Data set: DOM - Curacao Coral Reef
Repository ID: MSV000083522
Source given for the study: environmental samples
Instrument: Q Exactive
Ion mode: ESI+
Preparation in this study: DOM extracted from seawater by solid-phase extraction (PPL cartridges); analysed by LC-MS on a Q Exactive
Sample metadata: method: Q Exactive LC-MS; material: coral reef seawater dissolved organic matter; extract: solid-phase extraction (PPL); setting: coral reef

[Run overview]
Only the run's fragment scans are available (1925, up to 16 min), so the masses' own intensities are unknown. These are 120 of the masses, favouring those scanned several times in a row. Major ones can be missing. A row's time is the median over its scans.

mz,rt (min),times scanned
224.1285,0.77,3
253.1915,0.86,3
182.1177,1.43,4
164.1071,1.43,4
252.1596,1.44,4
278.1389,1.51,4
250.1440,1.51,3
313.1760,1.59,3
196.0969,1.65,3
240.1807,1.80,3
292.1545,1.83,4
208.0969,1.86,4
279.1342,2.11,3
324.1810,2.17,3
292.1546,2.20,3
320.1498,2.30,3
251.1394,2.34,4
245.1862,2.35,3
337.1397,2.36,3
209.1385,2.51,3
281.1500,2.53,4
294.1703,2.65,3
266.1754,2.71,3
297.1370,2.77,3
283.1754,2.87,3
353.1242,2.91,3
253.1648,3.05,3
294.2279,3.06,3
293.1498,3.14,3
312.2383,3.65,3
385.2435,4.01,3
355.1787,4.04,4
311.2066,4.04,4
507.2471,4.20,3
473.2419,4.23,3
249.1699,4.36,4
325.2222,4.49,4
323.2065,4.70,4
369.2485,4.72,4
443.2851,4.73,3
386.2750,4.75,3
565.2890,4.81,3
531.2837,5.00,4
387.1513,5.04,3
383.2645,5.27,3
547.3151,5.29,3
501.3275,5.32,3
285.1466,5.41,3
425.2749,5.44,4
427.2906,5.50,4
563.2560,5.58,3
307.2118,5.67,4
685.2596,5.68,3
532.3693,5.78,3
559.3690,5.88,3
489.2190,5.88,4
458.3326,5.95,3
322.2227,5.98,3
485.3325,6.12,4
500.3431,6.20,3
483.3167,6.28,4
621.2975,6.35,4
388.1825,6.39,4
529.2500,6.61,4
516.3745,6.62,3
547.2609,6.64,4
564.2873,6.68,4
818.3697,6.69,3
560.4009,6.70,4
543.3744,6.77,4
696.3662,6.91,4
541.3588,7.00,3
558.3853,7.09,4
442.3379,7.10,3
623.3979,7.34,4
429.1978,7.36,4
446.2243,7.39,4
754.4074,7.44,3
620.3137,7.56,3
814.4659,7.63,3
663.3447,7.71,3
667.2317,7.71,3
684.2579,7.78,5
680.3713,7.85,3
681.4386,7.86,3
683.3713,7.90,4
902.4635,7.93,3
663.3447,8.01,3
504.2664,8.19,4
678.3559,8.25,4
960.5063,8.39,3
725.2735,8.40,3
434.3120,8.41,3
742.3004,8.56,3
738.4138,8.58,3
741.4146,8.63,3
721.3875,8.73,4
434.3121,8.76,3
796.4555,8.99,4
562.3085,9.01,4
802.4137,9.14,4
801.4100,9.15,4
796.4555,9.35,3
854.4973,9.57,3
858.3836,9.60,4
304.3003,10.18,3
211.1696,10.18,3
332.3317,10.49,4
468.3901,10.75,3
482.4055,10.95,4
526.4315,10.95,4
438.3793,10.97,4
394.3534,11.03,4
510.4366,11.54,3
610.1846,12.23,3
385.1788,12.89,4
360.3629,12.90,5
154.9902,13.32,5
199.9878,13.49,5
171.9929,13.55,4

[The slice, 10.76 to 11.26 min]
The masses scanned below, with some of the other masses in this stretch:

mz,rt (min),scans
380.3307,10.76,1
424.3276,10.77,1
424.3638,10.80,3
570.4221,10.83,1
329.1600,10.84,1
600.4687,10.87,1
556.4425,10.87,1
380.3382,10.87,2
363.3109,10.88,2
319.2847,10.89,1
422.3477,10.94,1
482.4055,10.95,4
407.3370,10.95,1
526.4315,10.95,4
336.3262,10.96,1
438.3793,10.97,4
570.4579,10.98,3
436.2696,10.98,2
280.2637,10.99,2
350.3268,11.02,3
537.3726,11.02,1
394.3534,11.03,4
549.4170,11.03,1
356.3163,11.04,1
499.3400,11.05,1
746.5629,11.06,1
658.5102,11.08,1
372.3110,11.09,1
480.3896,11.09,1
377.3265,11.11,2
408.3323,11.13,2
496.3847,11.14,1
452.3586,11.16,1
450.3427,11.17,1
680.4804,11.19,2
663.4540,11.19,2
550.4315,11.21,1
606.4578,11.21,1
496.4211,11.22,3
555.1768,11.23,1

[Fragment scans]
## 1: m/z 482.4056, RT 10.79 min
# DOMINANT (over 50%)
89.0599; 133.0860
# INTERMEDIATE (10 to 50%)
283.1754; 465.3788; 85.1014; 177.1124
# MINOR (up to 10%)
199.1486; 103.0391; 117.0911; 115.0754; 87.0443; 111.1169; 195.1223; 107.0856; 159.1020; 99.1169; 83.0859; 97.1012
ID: C25H56NO7+; most likely C25H52O7 as [M+NH4]+. No structure assigned. Class: Organooxygen compounds.
Peak assignments:
- 465.3788: C25H53O7+ (NH3 lost)
- 283.1754: C12H27O7+ (C13H29N lost)
- 199.1486: C15H19+
- 195.1223: C8H19O5+
- 159.1020: C8H15O3+
- 117.0911: C6H13O2+
- 115.0754: C6H11O2+
- 111.1169: C8H15+
- 107.0856: C8H11+
- 103.0391: C4H7O3+
- 99.1169: C7H15+
- 97.1012: C7H13+
- 87.0443: C4H7O2+
- 85.1014: C6H13+
- 83.0859: C6H11+

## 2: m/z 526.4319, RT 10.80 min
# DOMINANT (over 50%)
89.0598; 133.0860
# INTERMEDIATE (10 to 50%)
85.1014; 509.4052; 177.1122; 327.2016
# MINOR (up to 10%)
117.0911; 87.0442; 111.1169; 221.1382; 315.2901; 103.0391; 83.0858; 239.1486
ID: C27H60NO8+; most likely C27H56O8 as [M+NH4]+. No structure assigned. Class: Organooxygen compounds.
Structure candidates for C27H56O8 [M+NH4]+, most likely first:
- CCCCCCCCCCCCCOCCOCCOCCOCCOCCOCCOCCO: 0.19
- CCCCCCCCCCCC(C)OCCOCCOCCOCCOCCOCCOCCO (in silico): 0.10
- not listed: 0.71
Peak assignments:
- 509.4052: C27H57O8+ (NH3 lost)
- 327.2016: C14H31O8+ (C13H29N lost)
- 239.1486: C10H23O6+
- 117.0911: C6H13O2+
- 111.1169: C8H15+
- 103.0391: C4H7O3+
- 87.0442: C4H7O2+
- 85.1014: C6H13+
- 83.0858: C6H11+

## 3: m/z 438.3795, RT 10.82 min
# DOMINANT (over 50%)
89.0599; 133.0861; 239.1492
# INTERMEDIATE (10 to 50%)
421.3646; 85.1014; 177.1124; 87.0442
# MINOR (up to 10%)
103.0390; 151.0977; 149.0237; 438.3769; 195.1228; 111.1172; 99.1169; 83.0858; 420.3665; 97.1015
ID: C23H52NO6+; most likely C23H48O6 as [M+NH4]+. No structure assigned. Class: Organooxygen compounds.
Peak assignments:
- 438.3769: C23H52NO6+ precursor
- 239.1492: C10H23O6+ (C13H29N lost)
- 195.1228: C8H19O5+
- 111.1172: C8H15+
- 103.0390: C4H7O3+
- 99.1169: C7H15+
- 97.1015: C7H13+
- 87.0442: C4H7O2+
- 85.1014: C6H13+
- 83.0858: C6H11+

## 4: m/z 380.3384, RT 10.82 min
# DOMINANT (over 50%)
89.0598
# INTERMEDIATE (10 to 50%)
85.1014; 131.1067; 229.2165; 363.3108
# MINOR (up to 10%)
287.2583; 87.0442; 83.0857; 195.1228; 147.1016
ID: [M+NH4]+ of C20H42O5: 3,6,9,12-Tetraoxatetracosan-1-ol, CCCCCCCCCCCCOCCOCCOCCOCCO, or an isomer much like it. Class: Organooxygen compounds.
Structure candidates for C20H42O5 [M+NH4]+, most likely first:
- 3,6,9,12-Tetraoxatetracosan-1-ol, CCCCCCCCCCCCOCCOCCOCCOCCO: 0.33
- CCCCCCCCCCOCCOCCOCC(C)OCC(C)O (in silico): 0.07
- not listed: 0.60
Peak assignments:
- 363.3108: C20H43O5+ (NH3 lost)
- 287.2583: C17H35O3+
- 195.1228: C8H19O5+ (C12H27N lost)
- 147.1016: C7H15O3+
- 131.1067: C7H15O2+
- 87.0442: C4H7O2+
- 85.1014: C6H13+
- 83.0857: C6H11+

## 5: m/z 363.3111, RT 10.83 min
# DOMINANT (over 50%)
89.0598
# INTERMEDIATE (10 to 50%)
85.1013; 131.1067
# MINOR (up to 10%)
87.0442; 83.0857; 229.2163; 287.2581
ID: Appears at about the same time as scan 4, and together they fit one molecule, C20H42O5, as [M+NH4]+ there and [M+H]+ here. The ion is then C20H43O5+.
Peak assignments:
- 287.2581: C17H35O3+ (C3H8O2 lost)
- 229.2163: C14H29O2+ (C6H14O3 lost)
- 131.1067: C7H15O2+
- 87.0442: C4H7O2+
- 85.1013: C6H13+
- 83.0857: C6H11+

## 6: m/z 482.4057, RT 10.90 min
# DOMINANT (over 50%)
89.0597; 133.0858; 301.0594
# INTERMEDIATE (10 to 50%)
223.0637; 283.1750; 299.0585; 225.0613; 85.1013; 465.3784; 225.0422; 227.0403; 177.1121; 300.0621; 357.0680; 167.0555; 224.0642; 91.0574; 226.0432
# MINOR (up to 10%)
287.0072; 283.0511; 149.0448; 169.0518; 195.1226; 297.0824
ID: C25H56NO7+; most likely C25H52O7 as [M+NH4]+. No structure assigned. Class: Organooxygen compounds.
Peak assignments:
- 465.3784: C25H53O7+ (NH3 lost)
- 283.1750: C12H27O7+ (C13H29N lost)
- 195.1226: C8H19O5+
- 167.0555: C5H11O6+
- 149.0448: C5H9O5+
- 85.1013: C6H13+

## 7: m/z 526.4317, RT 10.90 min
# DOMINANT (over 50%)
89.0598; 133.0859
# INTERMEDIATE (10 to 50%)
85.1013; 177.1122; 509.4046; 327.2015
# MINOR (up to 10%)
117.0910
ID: C27H60NO8+; most likely C27H56O8 as [M+NH4]+. No structure assigned. Class: Organooxygen compounds.
Structure candidates for C27H56O8 [M+NH4]+, most likely first:
- CCCCCCCCCCCCCOCCOCCOCCOCCOCCOCCOCCO: 0.19
- CCCCCCCCCCCC(C)OCCOCCOCCOCCOCCOCCOCCO (in silico): 0.10
- not listed: 0.71
Peak assignments:
- 509.4046: C27H57O8+ (NH3 lost)
- 327.2015: C14H31O8+ (C13H29N lost)
- 117.0910: C6H13O2+
- 85.1013: C6H13+

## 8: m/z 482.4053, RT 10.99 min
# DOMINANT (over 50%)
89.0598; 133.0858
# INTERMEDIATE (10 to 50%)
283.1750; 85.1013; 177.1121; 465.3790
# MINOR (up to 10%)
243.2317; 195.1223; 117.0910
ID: C25H56NO7+; most likely C25H52O7 as [M+NH4]+. No structure assigned. Class: Organooxygen compounds.
Peak assignments:
- 465.3790: C25H53O7+ (NH3 lost)
- 283.1750: C12H27O7+ (C13H29N lost)
- 243.2317: C15H31O2+
- 195.1223: C8H19O5+
- 117.0910: C6H13O2+
- 85.1013: C6H13+

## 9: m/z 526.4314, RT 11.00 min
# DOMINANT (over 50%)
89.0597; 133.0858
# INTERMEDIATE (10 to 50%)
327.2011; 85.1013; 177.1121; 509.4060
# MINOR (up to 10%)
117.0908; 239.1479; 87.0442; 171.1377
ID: C27H60NO8+; most likely C27H56O8 as [M+NH4]+. No structure assigned. Class: Organooxygen compounds.
Structure candidates for C27H56O8 [M+NH4]+, most likely first:
- CCCCCCCCCCCCCOCCOCCOCCOCCOCCOCCOCCO: 0.19
- CCCCCCCCCCCC(C)OCCOCCOCCOCCOCCOCCOCCO (in silico): 0.10
- not listed: 0.71
Peak assignments:
- 509.4060: C27H57O8+ (NH3 lost)
- 327.2011: C14H31O8+ (C13H29N lost)
- 171.1377: C10H19O2+
- 117.0908: C6H13O2+
- 87.0442: C4H7O2+
- 85.1013: C6H13+

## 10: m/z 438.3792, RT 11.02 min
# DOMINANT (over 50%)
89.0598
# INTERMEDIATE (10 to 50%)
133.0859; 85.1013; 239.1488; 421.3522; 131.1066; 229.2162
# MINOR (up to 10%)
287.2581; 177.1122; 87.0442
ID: C23H52NO6+; most likely C23H48O6 as [M+NH4]+. No structure assigned. Class: Organooxygen compounds.
Peak assignments:
- 421.3522: C23H49O6+ (NH3 lost)
- 239.1488: C10H23O6+ (C13H29N lost)
- 229.2162: C14H29O2+
- 131.1066: C7H15O2+
- 87.0442: C4H7O2+
- 85.1013: C6H13+

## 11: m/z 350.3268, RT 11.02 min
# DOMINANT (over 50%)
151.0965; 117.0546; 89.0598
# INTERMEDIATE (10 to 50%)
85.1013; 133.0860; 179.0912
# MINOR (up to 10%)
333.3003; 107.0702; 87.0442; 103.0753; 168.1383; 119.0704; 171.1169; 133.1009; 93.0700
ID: C19H44NO4+; most likely C19H40O4 as [M+NH4]+. No structure assigned. Class: Organooxygen compounds.
Structure candidates for C19H40O4 [M+NH4]+, most likely first:
- 2-[2-(2-tridecoxyethoxy)ethoxy]ethanol, CCCCCCCCCCCCCOCCOCCOCCO: 0.48
- not listed: 0.52
Peak assignments:
- 333.3003: C19H41O4+ (NH3 lost)
- 168.1383: C10H18NO+
- 151.0965: C6H15O4+ (C13H29N lost)
- 133.1009: C10H13+
- 119.0704: C5H11O3+
- 117.0546: C5H9O3+
- 107.0702: C4H11O3+
- 103.0753: C5H11O2+
- 93.0700: C7H9+
- 87.0442: C4H7O2+
- 85.1013: C6H13+

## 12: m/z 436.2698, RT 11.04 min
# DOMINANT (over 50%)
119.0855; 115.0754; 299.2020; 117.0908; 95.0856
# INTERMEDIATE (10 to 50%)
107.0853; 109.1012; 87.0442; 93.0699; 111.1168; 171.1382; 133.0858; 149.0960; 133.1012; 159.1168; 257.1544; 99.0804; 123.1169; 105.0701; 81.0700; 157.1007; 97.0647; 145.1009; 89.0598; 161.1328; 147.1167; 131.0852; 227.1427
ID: C24H38NO6+; most likely C24H34O6 as [M+NH4]+. No structure assigned.
Peak assignments:
- 257.1544: C17H21O2+ (C7H17NO4 lost)
- 227.1427: C16H19O+
- 171.1382: C10H19O2+
- 161.1328: C12H17+
- 159.1168: C12H15+
- 157.1007: C12H13+
- 149.0960: C10H13O+
- 147.1167: C11H15+
- 145.1009: C11H13+
- 133.1012: C10H13+
- 131.0852: C10H11+
- 123.1169: C9H15+
- 119.0855: C9H11+
- 117.0908: C6H13O2+
- 115.0754: C6H11O2+
- 111.1168: C8H15+
- 109.1012: C8H13+
- 107.0853: C8H11+
- 105.0701: C8H9+
- 99.0804: C6H11O+
- 97.0647: C6H9O+
- 95.0856: C7H11+
- 93.0699: C7H9+
- 87.0442: C4H7O2+
- 81.0700: C6H9+

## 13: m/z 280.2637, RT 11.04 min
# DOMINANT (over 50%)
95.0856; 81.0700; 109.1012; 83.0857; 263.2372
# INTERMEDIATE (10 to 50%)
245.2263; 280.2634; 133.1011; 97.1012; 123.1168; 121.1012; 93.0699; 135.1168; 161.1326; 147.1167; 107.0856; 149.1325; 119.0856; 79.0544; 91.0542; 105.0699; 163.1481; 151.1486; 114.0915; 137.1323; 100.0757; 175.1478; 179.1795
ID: The ion is C18H34NO+. Class: Fatty Acyls.
Peak assignments:
- 280.2634: C18H34NO+ precursor
- 263.2372: C18H31O+ (NH3 lost)
- 245.2263: C18H29+ (H2O + NH3 lost)
- 179.1795: C13H23+ (C5H11NO lost)
- 163.1481: C12H19+ (C6H15NO lost)
- 151.1486: C11H19+ (C7H15NO lost)
- 149.1325: C11H17+ (C7H17NO lost)
- 147.1167: C11H15+
- 137.1323: C10H17+ (C8H17NO lost)
- 135.1168: C10H15+ (C8H19NO lost)
- 133.1011: C10H13+
- 123.1168: C9H15+ (C9H19NO lost)
- 121.1012: C9H13+ (C9H21NO lost)
- 119.0856: C9H11+
- 114.0915: C6H12NO+ (C12H22 lost)
- 109.1012: C8H13+ (C10H21NO lost)
- 107.0856: C8H11+ (C10H23NO lost)
- 105.0699: C8H9+
- 100.0757: C5H10NO+ (C13H24 lost)
- 97.1012: C7H13+ (C11H21NO lost)
- 95.0856: C7H11+ (C11H23NO lost)
- 93.0699: C7H9+ (C11H25NO lost)
- 91.0542: C7H7+
- 83.0857: C6H11+ (C12H23NO lost)
- 81.0700: C6H9+ (C12H25NO lost)
- 79.0544: C6H7+

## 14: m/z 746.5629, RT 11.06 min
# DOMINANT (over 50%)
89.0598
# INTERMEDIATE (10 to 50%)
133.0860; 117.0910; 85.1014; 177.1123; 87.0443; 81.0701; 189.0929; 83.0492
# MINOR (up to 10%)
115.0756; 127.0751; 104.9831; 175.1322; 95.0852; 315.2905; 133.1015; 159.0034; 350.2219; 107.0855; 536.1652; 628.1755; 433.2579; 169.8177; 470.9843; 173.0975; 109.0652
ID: Best ion formula, uncertain: C37H80NO13+. The call may need more than this one scan.
Structure candidates for C37H76O13 [M+NH4]+, most likely first:
- CCCCCCCCCCCCCOCCOCCOCCOCCOCCOCCOCCOCCOCCOCCOCCOCCO: 0.17
- not listed: 0.83
Peak assignments:
- 315.2905: C19H39O3+
- 177.1123: C8H17O4+
- 175.1322: C9H19O3+
- 133.1015: C10H13+
- 133.0860: C6H13O3+
- 127.0751: C7H11O2+
- 117.0910: C6H13O2+
- 115.0756: C6H11O2+
- 109.0652: C7H9O+
- 107.0855: C8H11+
- 95.0852: C7H11+
- 89.0598: C4H9O2+
- 87.0443: C4H7O2+
- 85.1014: C6H13+
- 83.0492: C5H7O+
- 81.0701: C6H9+

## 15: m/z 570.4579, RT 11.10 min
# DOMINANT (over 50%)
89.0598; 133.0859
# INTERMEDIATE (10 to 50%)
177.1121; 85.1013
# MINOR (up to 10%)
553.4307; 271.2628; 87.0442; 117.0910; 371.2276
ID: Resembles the [M+NH4]+ spectrum of Polidocanol (CCCCCCCCCCCCOCCOCCOCCOCCOCCOCCOCCOCCOCCO, m/z 600.4681); the precursor differs by -CH2O. Likely C29H60O9, observed as [M+NH4]+. The link is tentative.
Peak assignments:
- 553.4307: C29H61O9+ (NH3 lost)
- 371.2276: C16H35O9+ (C13H29N lost)
- 271.2628: C17H35O2+
- 177.1121: C8H17O4+
- 133.0859: C6H13O3+
- 117.0910: C6H13O2+
- 89.0598: C4H9O2+
- 87.0442: C4H7O2+
- 85.1013: C6H13+

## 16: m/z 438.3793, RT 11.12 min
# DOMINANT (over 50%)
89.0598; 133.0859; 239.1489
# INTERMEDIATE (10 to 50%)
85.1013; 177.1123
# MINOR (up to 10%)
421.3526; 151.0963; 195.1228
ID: C23H52NO6+; most likely C23H48O6 as [M+NH4]+. No structure assigned. Class: Organooxygen compounds.
Peak assignments:
- 421.3526: C23H49O6+ (NH3 lost)
- 239.1489: C10H23O6+ (C13H29N lost)
- 195.1228: C8H19O5+
- 151.0963: C6H15O4+
- 85.1013: C6H13+

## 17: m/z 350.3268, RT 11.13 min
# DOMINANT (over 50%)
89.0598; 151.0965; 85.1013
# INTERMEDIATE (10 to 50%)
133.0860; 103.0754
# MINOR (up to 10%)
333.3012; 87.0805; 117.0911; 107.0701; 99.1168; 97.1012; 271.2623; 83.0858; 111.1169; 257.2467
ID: C19H44NO4+; most likely C19H40O4 as [M+NH4]+. No structure assigned. Class: Organooxygen compounds.
Structure candidates for C19H40O4 [M+NH4]+, most likely first:
- 2-[2-(2-tridecoxyethoxy)ethoxy]ethanol, CCCCCCCCCCCCCOCCOCCOCCO: 0.46
- 2-[2-[2-(11-methyldodecoxy)ethoxy]ethoxy]ethanol, CC(C)CCCCCCCCCCOCCOCCOCCO: 0.05
- CCCCCCCCCCCCOCCCOCCOCCO (in silico): 0.03
- not listed: 0.46
Peak assignments:
- 333.3012: C19H41O4+ (NH3 lost)
- 271.2623: C17H35O2+
- 257.2467: C16H33O2+
- 151.0965: C6H15O4+ (C13H29N lost)
- 117.0911: C6H13O2+
- 111.1169: C8H15+
- 107.0701: C4H11O3+
- 103.0754: C5H11O2+
- 99.1168: C7H15+
- 97.1012: C7H13+
- 87.0805: C5H11O+
- 85.1013: C6H13+
- 83.0858: C6H11+

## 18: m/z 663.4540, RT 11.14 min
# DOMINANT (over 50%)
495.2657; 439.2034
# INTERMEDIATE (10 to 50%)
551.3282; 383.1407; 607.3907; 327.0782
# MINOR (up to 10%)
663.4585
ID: [M+H]+ of Tris(2,4-di-tert-butylphenyl)phosphate (C42H63O4P); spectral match. CC(C)(C)c1ccc(OP(=O)(Oc2ccc(C(C)(C)C)cc2C(C)(C)C)Oc2ccc(C(C)(C)C)cc2C(C)(C)C)c(C(C)(C)C)c1. Compound class: Organic phosphoric acids and derivatives.
Peak assignments:
- 663.4585: C42H64O4P+ precursor
- 607.3907: C38H56O4P+ (C4H8 lost)
- 551.3282: C34H48O4P+ (C8H16 lost)
- 495.2657: C30H40O4P+ (C12H24 lost)
- 439.2034: C26H32O4P+
- 383.1407: C22H24O4P+

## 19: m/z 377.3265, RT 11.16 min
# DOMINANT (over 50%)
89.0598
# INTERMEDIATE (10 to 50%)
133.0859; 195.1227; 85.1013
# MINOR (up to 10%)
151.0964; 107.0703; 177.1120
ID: The ion is C21H45O5+. Class: Organooxygen compounds.
Peak assignments:
- 195.1227: C8H19O5+ (C13H26 lost)
- 151.0964: C6H15O4+
- 107.0703: C4H11O3+
- 85.1013: C6H13+

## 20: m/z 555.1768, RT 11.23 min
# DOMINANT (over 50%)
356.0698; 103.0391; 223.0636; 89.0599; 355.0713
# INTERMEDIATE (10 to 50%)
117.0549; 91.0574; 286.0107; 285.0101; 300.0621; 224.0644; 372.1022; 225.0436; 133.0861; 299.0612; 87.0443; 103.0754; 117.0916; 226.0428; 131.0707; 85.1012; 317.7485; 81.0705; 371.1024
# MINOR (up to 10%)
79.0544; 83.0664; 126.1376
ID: Low-mass fragments fit 133.0861 C6H13O3+, 131.0707 C6H11O3+, 117.0916 C6H13O2+, 117.0549 C5H9O3+, 103.0754 C5H11O2+, 103.0391 C4H7O3+, 89.0599 C4H9O2+, 87.0443 C4H7O2+, 85.1012 C6H13+, 81.0705 C6H9+, 79.0544 C6H7+. No confident formula. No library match.

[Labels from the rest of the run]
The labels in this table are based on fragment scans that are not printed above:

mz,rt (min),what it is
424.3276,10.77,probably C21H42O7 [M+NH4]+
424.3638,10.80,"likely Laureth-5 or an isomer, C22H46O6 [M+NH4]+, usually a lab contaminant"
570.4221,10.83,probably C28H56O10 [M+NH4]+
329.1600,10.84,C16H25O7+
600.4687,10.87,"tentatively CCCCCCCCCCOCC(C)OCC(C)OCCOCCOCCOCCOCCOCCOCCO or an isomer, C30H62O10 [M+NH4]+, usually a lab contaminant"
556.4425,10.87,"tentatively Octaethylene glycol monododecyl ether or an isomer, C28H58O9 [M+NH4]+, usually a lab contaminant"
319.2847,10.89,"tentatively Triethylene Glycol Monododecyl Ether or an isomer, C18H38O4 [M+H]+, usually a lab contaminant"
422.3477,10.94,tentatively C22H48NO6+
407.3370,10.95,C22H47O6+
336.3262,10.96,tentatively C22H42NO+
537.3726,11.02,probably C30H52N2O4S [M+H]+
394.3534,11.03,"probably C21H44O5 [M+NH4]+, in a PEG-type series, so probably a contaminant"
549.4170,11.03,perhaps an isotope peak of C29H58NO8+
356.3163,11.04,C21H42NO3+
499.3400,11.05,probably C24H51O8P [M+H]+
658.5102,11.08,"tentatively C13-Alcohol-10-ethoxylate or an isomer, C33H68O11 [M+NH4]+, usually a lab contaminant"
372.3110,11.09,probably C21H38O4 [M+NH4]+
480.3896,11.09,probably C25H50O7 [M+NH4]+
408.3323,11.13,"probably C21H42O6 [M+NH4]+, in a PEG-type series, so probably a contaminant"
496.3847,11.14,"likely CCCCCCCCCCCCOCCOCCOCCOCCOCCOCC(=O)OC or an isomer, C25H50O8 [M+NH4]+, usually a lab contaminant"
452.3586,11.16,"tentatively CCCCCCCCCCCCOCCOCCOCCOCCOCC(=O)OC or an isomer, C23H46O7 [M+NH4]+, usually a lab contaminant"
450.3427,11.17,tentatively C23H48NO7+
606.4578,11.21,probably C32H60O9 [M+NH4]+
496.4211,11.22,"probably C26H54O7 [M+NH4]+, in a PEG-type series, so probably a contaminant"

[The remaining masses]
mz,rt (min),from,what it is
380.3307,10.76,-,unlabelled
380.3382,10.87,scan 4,"3,6,9,12-Tetraoxatetracosan-1-ol or an isomer, C20H42O5 [M+NH4]+, usually a lab contaminant"
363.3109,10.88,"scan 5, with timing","probably [M+H]+ of the molecule that gives 380.3382 (3,6,9,12-Tetraoxatetracosan-1-ol or an isomer), usually a lab contaminant"
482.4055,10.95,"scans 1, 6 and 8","probably C25H52O7 [M+NH4]+, in a PEG-type series, so probably a contaminant"
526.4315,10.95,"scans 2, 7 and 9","probably C27H56O8 [M+NH4]+, in a PEG-type series, so probably a contaminant"
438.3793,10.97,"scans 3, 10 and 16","probably C23H48O6 [M+NH4]+, in a PEG-type series, so probably a contaminant"
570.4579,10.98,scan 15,"probably C29H60O9 [M+NH4]+, in a PEG-type series, so probably a contaminant"
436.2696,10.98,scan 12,probably C24H34O6 [M+NH4]+
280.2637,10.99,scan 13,C18H34NO+
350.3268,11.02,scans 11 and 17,"probably C19H40O4 [M+NH4]+, in a PEG-type series, so probably a contaminant"
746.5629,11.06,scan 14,tentatively C37H80NO13+
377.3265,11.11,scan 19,C21H45O5+
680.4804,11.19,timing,"probably [M+NH4]+ of the molecule that gives 663.4540 (putatively Tris(2,4-di-tert-butylphenyl)phosphate), usually a lab contaminant"
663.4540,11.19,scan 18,"putatively Tris(2,4-di-tert-butylphenyl)phosphate, C42H63O4P [M+H]+, usually a lab contaminant"
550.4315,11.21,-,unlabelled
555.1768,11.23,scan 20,unlabelled

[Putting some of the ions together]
- At 10.87 min, 2 masses probably come from one molecule, 3,6,9,12-Tetraoxatetracosan-1-ol or an isomer (C20H42O5), usually a lab contaminant: 380.3382 [M+NH4]+ and 363.3109 [M+H]+.
- At 11.19 min, 2 masses probably come from one molecule, putatively Tris(2,4-di-tert-butylphenyl)phosphate (C42H63O4P), usually a lab contaminant: 663.4540 [M+H]+ and 680.4804 [M+NH4]+.